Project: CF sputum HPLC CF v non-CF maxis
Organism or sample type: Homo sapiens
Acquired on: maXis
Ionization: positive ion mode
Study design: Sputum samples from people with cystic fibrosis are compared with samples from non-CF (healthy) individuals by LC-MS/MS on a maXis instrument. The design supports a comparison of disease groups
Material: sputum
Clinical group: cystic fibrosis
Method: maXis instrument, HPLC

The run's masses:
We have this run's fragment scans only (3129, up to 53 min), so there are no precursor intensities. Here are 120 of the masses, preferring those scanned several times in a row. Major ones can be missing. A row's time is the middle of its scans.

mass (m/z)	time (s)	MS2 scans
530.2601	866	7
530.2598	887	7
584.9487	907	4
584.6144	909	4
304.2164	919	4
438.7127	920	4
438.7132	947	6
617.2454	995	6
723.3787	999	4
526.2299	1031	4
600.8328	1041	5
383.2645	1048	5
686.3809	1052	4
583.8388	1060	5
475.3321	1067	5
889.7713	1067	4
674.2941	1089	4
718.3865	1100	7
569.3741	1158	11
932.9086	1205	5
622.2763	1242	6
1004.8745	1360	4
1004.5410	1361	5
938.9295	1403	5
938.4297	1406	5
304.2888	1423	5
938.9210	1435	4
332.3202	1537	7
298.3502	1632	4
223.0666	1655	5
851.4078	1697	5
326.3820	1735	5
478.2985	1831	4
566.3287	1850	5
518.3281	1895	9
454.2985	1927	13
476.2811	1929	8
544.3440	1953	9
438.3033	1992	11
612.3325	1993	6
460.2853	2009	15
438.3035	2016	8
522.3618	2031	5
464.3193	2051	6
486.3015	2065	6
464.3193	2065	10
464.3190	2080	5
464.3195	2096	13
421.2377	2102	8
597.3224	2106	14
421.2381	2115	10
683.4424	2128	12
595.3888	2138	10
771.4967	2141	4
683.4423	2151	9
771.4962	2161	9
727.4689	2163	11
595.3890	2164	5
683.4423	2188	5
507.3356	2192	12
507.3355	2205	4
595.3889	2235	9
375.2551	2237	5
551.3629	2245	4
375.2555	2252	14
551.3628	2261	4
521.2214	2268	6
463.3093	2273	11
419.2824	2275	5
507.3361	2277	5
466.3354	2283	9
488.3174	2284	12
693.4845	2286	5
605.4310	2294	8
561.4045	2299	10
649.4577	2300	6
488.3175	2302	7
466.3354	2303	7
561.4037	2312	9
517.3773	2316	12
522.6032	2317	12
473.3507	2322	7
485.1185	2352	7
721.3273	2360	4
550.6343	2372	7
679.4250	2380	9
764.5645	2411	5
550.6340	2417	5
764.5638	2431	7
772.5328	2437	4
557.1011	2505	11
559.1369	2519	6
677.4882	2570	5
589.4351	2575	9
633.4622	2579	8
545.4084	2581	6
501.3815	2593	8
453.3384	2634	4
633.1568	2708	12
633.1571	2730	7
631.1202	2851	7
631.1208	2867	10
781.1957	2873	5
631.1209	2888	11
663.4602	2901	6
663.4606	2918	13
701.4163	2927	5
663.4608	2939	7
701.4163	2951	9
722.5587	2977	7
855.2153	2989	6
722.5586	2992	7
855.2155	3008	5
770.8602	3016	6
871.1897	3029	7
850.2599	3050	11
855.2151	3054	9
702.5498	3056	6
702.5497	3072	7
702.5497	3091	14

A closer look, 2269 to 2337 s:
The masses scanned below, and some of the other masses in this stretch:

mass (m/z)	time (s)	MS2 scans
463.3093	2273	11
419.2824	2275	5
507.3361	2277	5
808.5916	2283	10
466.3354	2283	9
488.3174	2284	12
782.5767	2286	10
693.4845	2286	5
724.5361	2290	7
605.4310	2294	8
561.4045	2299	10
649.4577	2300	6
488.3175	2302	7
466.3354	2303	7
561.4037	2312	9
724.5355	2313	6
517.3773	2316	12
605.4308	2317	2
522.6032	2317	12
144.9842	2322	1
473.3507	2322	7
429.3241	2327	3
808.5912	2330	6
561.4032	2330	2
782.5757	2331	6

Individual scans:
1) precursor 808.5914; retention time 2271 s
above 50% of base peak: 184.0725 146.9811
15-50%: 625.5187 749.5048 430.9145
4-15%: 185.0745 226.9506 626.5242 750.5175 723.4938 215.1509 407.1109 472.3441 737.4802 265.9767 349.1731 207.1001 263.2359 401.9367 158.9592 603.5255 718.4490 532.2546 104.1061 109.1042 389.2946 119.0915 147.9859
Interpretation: C46H83NO8P+; most likely C46H82NO8P as [M+H]+. No structure assigned. Confidence 0.75. Likely class: Glycerophospholipids.
Annotated peaks: m/z 104.1061 C5H14NO+; m/z 184.0725 C5H15NO4P+; m/z 207.1001 C12H15O3+; m/z 263.2359 C18H31O+; m/z 723.4938 C41H72O8P+; m/z 749.5048 C43H74O8P+

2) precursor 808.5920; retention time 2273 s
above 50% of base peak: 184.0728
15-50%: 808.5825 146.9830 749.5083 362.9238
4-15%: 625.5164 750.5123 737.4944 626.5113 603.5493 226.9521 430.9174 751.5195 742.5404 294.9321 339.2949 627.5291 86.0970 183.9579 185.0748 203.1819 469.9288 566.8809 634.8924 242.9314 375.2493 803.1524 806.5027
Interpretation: Best ion formula, uncertain: C46H83NO8P+. Confidence 0.75. Likely class: Glycerophospholipids.
Annotated peaks: m/z 86.0970 C5H12N+; m/z 146.9830 C4H4O4P+; m/z 184.0728 C5H15NO4P+; m/z 375.2493 C23H35O4+; m/z 742.5404 C41H77NO8P+; m/z 749.5083 C43H74O8P+; m/z 750.5123 C42H73NO8P+; m/z 751.5195 C43H76O8P+; m/z 808.5825 C46H83NO8P+ (precursor)

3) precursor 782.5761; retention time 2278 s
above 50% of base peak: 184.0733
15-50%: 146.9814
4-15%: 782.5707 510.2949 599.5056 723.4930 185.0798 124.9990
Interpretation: A weak lead: PC 36:4, C44H80NO8P, [M+H]+. A better scan would help confirm this. Confidence 0.66.
Annotated peaks: m/z 124.9990 C2H6O4P+; m/z 185.0798 C9H13O4+; m/z 510.2949 C27H45NO6P+; m/z 599.5056 C39H67O4+; m/z 723.4930 C41H72O8P+; m/z 782.5707 C44H81NO8P+ (precursor)

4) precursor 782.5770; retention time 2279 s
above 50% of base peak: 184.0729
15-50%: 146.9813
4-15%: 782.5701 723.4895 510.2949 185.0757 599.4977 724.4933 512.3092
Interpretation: A weak lead: PC 36:4, C44H80NO8P, [M+H]+. A better scan would help confirm this. Confidence 0.58.
Annotated peaks: m/z 510.2949 C27H45NO6P+; m/z 512.3092 C27H47NO6P+; m/z 723.4895 C41H72O8P+; m/z 782.5701 C44H81NO8P+ (precursor)

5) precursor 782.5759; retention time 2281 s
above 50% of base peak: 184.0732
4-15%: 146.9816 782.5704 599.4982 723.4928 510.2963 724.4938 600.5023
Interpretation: A weak lead: PC 36:4, C44H80NO8P, [M+H]+. A better scan would help confirm this. Confidence 0.67.
Annotated peaks: m/z 510.2963 C27H45NO6P+; m/z 723.4928 C41H72O8P+; m/z 724.4938 C40H71NO8P+; m/z 782.5704 C44H81NO8P+ (precursor)

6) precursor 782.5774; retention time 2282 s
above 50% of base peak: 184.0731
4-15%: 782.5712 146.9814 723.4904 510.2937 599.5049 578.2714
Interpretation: Best ion formula, uncertain: C44H81NO8P+. Confidence 0.58. Likely class: Glycerophospholipids.
Annotated peaks: m/z 510.2937 C27H45NO6P+; m/z 599.5049 C39H67O4+; m/z 723.4904 C41H72O8P+; m/z 782.5712 C44H81NO8P+ (precursor)

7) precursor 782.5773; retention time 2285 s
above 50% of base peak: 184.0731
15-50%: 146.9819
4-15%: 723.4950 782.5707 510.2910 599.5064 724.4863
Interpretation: A weak lead: PC 36:4, C44H80NO8P, [M+H]+. A better scan would help confirm this. Confidence 0.66.
Annotated peaks: m/z 146.9819 C4H4O4P+; m/z 510.2910 C27H45NO6P+; m/z 599.5064 C39H67O4+; m/z 723.4950 C41H72O8P+; m/z 724.4863 C40H71NO8P+; m/z 782.5707 C44H81NO8P+ (precursor)

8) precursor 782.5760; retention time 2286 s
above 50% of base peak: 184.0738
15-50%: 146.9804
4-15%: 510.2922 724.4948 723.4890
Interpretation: Likely the lipid PC 36:4 (C44H80NO8P, [M+H]+). Confidence 0.75.
Annotated peaks: m/z 510.2922 C27H45NO6P+; m/z 723.4890 C41H72O8P+; m/z 724.4948 C40H71NO8P+

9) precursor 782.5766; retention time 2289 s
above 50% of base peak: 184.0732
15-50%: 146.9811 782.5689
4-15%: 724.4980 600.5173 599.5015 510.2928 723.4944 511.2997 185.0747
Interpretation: Likely the lipid PC 36:4 (C44H80NO8P, [M+H]+). Confidence 0.75.
Annotated peaks: m/z 510.2928 C27H45NO6P+; m/z 599.5015 C39H67O4+; m/z 723.4944 C41H72O8P+; m/z 782.5689 C44H81NO8P+ (precursor)

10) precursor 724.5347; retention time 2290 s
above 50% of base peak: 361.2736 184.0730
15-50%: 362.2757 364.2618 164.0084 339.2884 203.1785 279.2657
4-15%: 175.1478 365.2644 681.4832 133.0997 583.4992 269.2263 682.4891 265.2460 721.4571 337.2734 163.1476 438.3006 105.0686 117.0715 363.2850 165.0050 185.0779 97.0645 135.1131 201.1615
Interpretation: C41H75NO7P+; most likely C41H74NO7P as [M+H]+. No structure assigned. Confidence 0.95. Likely class: Glycerophospholipids.
Annotated peaks: m/z 97.0645 C6H9O+; m/z 105.0686 C8H9+; m/z 133.0997 C10H13+; m/z 163.1476 C12H19+; m/z 164.0084 C4H7NO4P+; m/z 175.1478 C13H19+; m/z 201.1615 C15H21+; m/z 203.1785 C15H23+; m/z 269.2263 C20H29+; m/z 279.2657 C19H35O+; m/z 337.2734 C21H37O3+; m/z 339.2884 C21H39O3+; m/z 361.2736 C23H37O3+; m/z 363.2850 C23H39O3+; m/z 438.3006 C21H45NO6P+; m/z 681.4832 C39H70O7P+

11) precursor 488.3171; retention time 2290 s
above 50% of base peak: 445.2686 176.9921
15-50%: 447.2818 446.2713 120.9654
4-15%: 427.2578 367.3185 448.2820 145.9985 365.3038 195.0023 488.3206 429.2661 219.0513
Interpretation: A weak lead: LPE O-18:1, C23H48NO6P, [M+Na]+. Confidence 0.69.
Annotated peaks: m/z 365.3038 C21H42NaO3+; m/z 367.3185 C21H44NaO3+; m/z 427.2578 C21H41NaO5P+; m/z 445.2686 C21H43NaO6P+

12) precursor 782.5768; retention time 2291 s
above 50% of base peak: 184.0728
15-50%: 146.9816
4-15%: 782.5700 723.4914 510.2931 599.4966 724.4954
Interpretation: A weak lead: PC 36:4, C44H80NO8P, [M+H]+. A better scan would help confirm this. Confidence 0.68.
Annotated peaks: m/z 184.0728 C5H15NO4P+; m/z 510.2931 C27H45NO6P+; m/z 723.4914 C41H72O8P+; m/z 782.5700 C44H81NO8P+ (precursor)

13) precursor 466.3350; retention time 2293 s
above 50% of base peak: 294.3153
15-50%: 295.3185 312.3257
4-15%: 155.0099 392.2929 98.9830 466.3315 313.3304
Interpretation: Comes out with scan 11, and together they fit one molecule, C23H48NO6P, as [M+Na]+ there and [M+H]+ here. The ion is then C23H49NO6P+.
Ranked candidates for C23H48NO6P [M+H]+: CCCCCCCCC=CCCCCCCCCNCCOP(=O)(O)OCC(O)CO (in silico): 9%; something else: 91%
Annotated peaks: m/z 98.9830 H4O4P+; m/z 155.0099 C3H8O5P+; m/z 294.3153 C20H40N+; m/z 312.3257 C20H42NO+; m/z 392.2929 C20H43NO4P+; m/z 466.3315 C23H49NO6P+ (precursor)

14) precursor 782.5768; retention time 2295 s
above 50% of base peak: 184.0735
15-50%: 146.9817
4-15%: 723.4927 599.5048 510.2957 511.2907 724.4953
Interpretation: A weak lead: PC 36:4, C44H80NO8P, [M+H]+. A better scan would help confirm this. Confidence 0.67.
Annotated peaks: m/z 510.2957 C27H45NO6P+; m/z 599.5048 C39H67O4+; m/z 723.4927 C41H72O8P+

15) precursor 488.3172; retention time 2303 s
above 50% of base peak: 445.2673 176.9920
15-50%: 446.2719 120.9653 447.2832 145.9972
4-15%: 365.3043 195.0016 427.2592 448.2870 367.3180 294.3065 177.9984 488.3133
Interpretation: A weak lead: LPE O-18:1, C23H48NO6P, [M+Na]+. Confidence 0.69.
Annotated peaks: m/z 145.9972 C2H6NNaO3P+; m/z 195.0016 C3H9NaO6P+; m/z 367.3180 C21H44NaO3+; m/z 427.2592 C21H41NaO5P+; m/z 445.2673 C21H43NaO6P+; m/z 488.3133 C23H48NNaO6P+ (precursor)

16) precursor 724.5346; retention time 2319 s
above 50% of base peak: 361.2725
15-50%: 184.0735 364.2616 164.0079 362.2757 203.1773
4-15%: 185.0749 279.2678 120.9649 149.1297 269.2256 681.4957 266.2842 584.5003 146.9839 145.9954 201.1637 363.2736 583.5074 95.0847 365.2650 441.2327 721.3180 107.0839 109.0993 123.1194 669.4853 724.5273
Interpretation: C41H75NO7P+; most likely C41H74NO7P as [M+H]+. No structure assigned. Confidence 0.95. Likely class: Glycerophospholipids.
Annotated peaks: m/z 95.0847 C7H11+; m/z 107.0839 C8H11+; m/z 109.0993 C8H13+; m/z 146.9839 C4H4O4P+; m/z 201.1637 C15H21+; m/z 203.1773 C15H23+; m/z 266.2842 C18H36N+; m/z 269.2256 C20H29+; m/z 279.2678 C19H35O+; m/z 361.2725 C23H37O3+; m/z 583.5074 C39H67O3+; m/z 669.4853 C38H70O7P+; m/z 724.5273 C41H75NO7P+ (precursor)

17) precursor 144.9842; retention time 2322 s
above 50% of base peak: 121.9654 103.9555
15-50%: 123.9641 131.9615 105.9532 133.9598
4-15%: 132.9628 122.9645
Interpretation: Likely inorganic or metal-containing ion. Confidence 0.80.

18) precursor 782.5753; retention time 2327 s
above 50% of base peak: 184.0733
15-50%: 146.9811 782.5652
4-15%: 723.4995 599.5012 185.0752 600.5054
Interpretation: Best ion formula, uncertain: C42H82NNaO8P+. Confidence 0.88. Likely class: Glycerophospholipids. A better scan would help confirm this.
Annotated peaks: m/z 146.9811 C2H5NaO4P+; m/z 723.4995 C39H73NaO8P+; m/z 782.5652 C42H82NNaO8P+ (precursor)

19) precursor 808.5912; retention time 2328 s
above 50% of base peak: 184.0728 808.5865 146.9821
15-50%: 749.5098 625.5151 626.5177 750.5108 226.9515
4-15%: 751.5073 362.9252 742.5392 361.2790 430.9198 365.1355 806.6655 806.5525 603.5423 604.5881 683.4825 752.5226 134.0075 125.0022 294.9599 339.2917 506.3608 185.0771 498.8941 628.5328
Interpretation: C46H83NO8P+; most likely C46H82NO8P as [M+H]+. No structure assigned. Confidence 0.75.
Annotated peaks: m/z 134.0075 C3H4NO5+; m/z 146.9821 C4H4O4P+; m/z 184.0728 C5H15NO4P+; m/z 506.3608 C26H53NO6P+; m/z 742.5392 C41H77NO8P+; m/z 749.5098 C43H74O8P+; m/z 752.5226 C42H75NO8P+; m/z 808.5865 C46H83NO8P+ (precursor)

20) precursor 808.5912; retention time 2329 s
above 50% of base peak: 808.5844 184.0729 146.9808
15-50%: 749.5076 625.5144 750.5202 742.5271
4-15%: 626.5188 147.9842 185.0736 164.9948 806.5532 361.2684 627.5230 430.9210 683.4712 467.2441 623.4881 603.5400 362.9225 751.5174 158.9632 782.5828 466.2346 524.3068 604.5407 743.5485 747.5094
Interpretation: Best ion formula, uncertain: C46H83NO8P+. Confidence 0.73. Likely class: Glycerophospholipids. A better scan would help confirm this.
Annotated peaks: m/z 164.9948 C4H6O5P+; m/z 466.2346 C24H37NO6P+; m/z 524.3068 C28H47NO6P+; m/z 749.5076 C43H74O8P+; m/z 751.5174 C43H76O8P+; m/z 808.5844 C46H83NO8P+ (precursor)

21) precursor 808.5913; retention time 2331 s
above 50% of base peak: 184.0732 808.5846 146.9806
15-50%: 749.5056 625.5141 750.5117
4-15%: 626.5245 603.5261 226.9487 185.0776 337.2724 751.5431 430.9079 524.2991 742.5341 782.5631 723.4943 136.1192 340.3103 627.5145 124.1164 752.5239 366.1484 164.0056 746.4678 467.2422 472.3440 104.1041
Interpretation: Likely the lipid PC 38:5 (C46H82NO8P, [M+H]+). Confidence 0.75.
Annotated peaks: m/z 337.2724 C21H37O3+; m/z 472.3440 C29H46NO4+; m/z 723.4943 C41H72O8P+; m/z 742.5341 C41H77NO8P+; m/z 749.5056 C43H74O8P+; m/z 752.5239 C42H75NO8P+; m/z 782.5631 C44H81NO8P+

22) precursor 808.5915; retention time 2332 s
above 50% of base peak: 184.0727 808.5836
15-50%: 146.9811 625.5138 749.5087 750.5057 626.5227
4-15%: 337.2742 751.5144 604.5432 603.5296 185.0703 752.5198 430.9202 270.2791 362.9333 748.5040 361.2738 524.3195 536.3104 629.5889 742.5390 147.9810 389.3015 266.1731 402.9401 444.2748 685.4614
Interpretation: Likely the lipid PC 38:5 (C46H82NO8P, [M+H]+). Confidence 0.75.
Annotated peaks: m/z 184.0727 C5H15NO4P+; m/z 266.1731 C15H24NO3+; m/z 270.2791 C17H36NO+; m/z 337.2742 C21H37O3+; m/z 361.2738 C23H37O3+; m/z 389.3015 C25H41O3+; m/z 536.3104 C29H47NO6P+; m/z 629.5889 C42H77O3+; m/z 742.5390 C41H77NO8P+; m/z 749.5087 C43H74O8P+; m/z 750.5057 C42H73NO8P+; m/z 752.5198 C42H75NO8P+; m/z 808.5836 C46H83NO8P+ (precursor)

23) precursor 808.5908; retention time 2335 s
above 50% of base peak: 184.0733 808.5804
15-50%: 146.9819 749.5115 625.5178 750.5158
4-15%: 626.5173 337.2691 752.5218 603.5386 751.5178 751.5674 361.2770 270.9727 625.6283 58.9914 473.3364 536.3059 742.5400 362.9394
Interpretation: A weak lead: PC 38:5, C46H82NO8P, [M+H]+. A better scan would help confirm this. Confidence 0.68.
Annotated peaks: m/z 146.9819 C4H4O4P+; m/z 337.2691 C21H37O3+; m/z 473.3364 C26H50O5P+; m/z 536.3059 C29H47NO6P+; m/z 625.6283 C44H81O+; m/z 742.5400 C41H77NO8P+; m/z 749.5115 C43H74O8P+; m/z 751.5674 C44H80O7P+; m/z 808.5804 C46H83NO8P+ (precursor)

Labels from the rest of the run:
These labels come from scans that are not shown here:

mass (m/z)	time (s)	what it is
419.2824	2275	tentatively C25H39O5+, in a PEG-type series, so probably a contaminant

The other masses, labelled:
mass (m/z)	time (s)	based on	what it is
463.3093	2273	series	probably a PEG-type polymer or detergent, in a series 44.026 Da apart in neutral mass
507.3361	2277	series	probably a PEG-type polymer or detergent, in a series 44.026 Da apart in neutral mass
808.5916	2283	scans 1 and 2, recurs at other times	probably C46H82NO8P [M+H]+ (perhaps background, or a peak's tail)
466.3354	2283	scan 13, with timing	probably [M+H]+ of the molecule that gives 488.3174 (tentatively LPE O-18:1)
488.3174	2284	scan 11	tentatively LPE O-18:1, C23H48NO6P [M+Na]+
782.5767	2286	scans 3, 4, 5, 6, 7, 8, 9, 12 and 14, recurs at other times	likely PC 36:4, C44H80NO8P [M+H]+ (perhaps background, or a peak's tail)
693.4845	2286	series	probably a PEG-type polymer or detergent, in a series 44.026 Da apart in neutral mass
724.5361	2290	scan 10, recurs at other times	probably C41H74NO7P [M+H]+ (perhaps background, or a peak's tail)
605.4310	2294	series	probably a PEG-type polymer or detergent, in a series 44.026 Da apart in neutral mass
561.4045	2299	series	probably a PEG-type polymer or detergent, in a series 44.026 Da apart in neutral mass
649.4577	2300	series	probably a PEG-type polymer or detergent, in a series 44.026 Da apart in neutral mass
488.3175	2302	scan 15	tentatively LPE O-18:1, C23H48NO6P [M+Na]+
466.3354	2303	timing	probably [M+H]+ of the molecule that gives 488.3175 (tentatively LPE O-18:1)
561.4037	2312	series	probably a PEG-type polymer or detergent, in a series 44.026 Da apart in neutral mass
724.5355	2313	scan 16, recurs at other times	probably C41H74NO7P [M+H]+ (perhaps background, or a peak's tail)
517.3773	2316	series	probably a PEG-type polymer or detergent, in a series 44.026 Da apart in neutral mass
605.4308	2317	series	probably a PEG-type polymer or detergent, in a series 44.026 Da apart in neutral mass
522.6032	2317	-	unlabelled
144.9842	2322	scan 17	probably an inorganic or metal-containing ion
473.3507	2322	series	probably a PEG-type polymer or detergent, in a series 44.026 Da apart in neutral mass
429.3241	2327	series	probably a PEG-type polymer or detergent, in a series 44.026 Da apart in neutral mass
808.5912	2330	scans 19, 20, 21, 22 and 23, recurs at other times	likely PC 38:5, C46H82NO8P [M+H]+ (perhaps background, or a peak's tail)
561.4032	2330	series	probably a PEG-type polymer or detergent, in a series 44.026 Da apart in neutral mass
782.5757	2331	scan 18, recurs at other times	tentatively C42H82NNaO8P+ (perhaps background, or a peak's tail)

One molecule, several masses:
- At 2284 s, 2 masses probably come from one molecule, tentatively LPE O-18:1 (C23H48NO6P): 488.3174 [M+Na]+ and 466.3354 [M+H]+.
- At 2302 s, 2 masses probably come from one molecule, tentatively LPE O-18:1 (C23H48NO6P): 488.3175 [M+Na]+ and 466.3354 [M+H]+.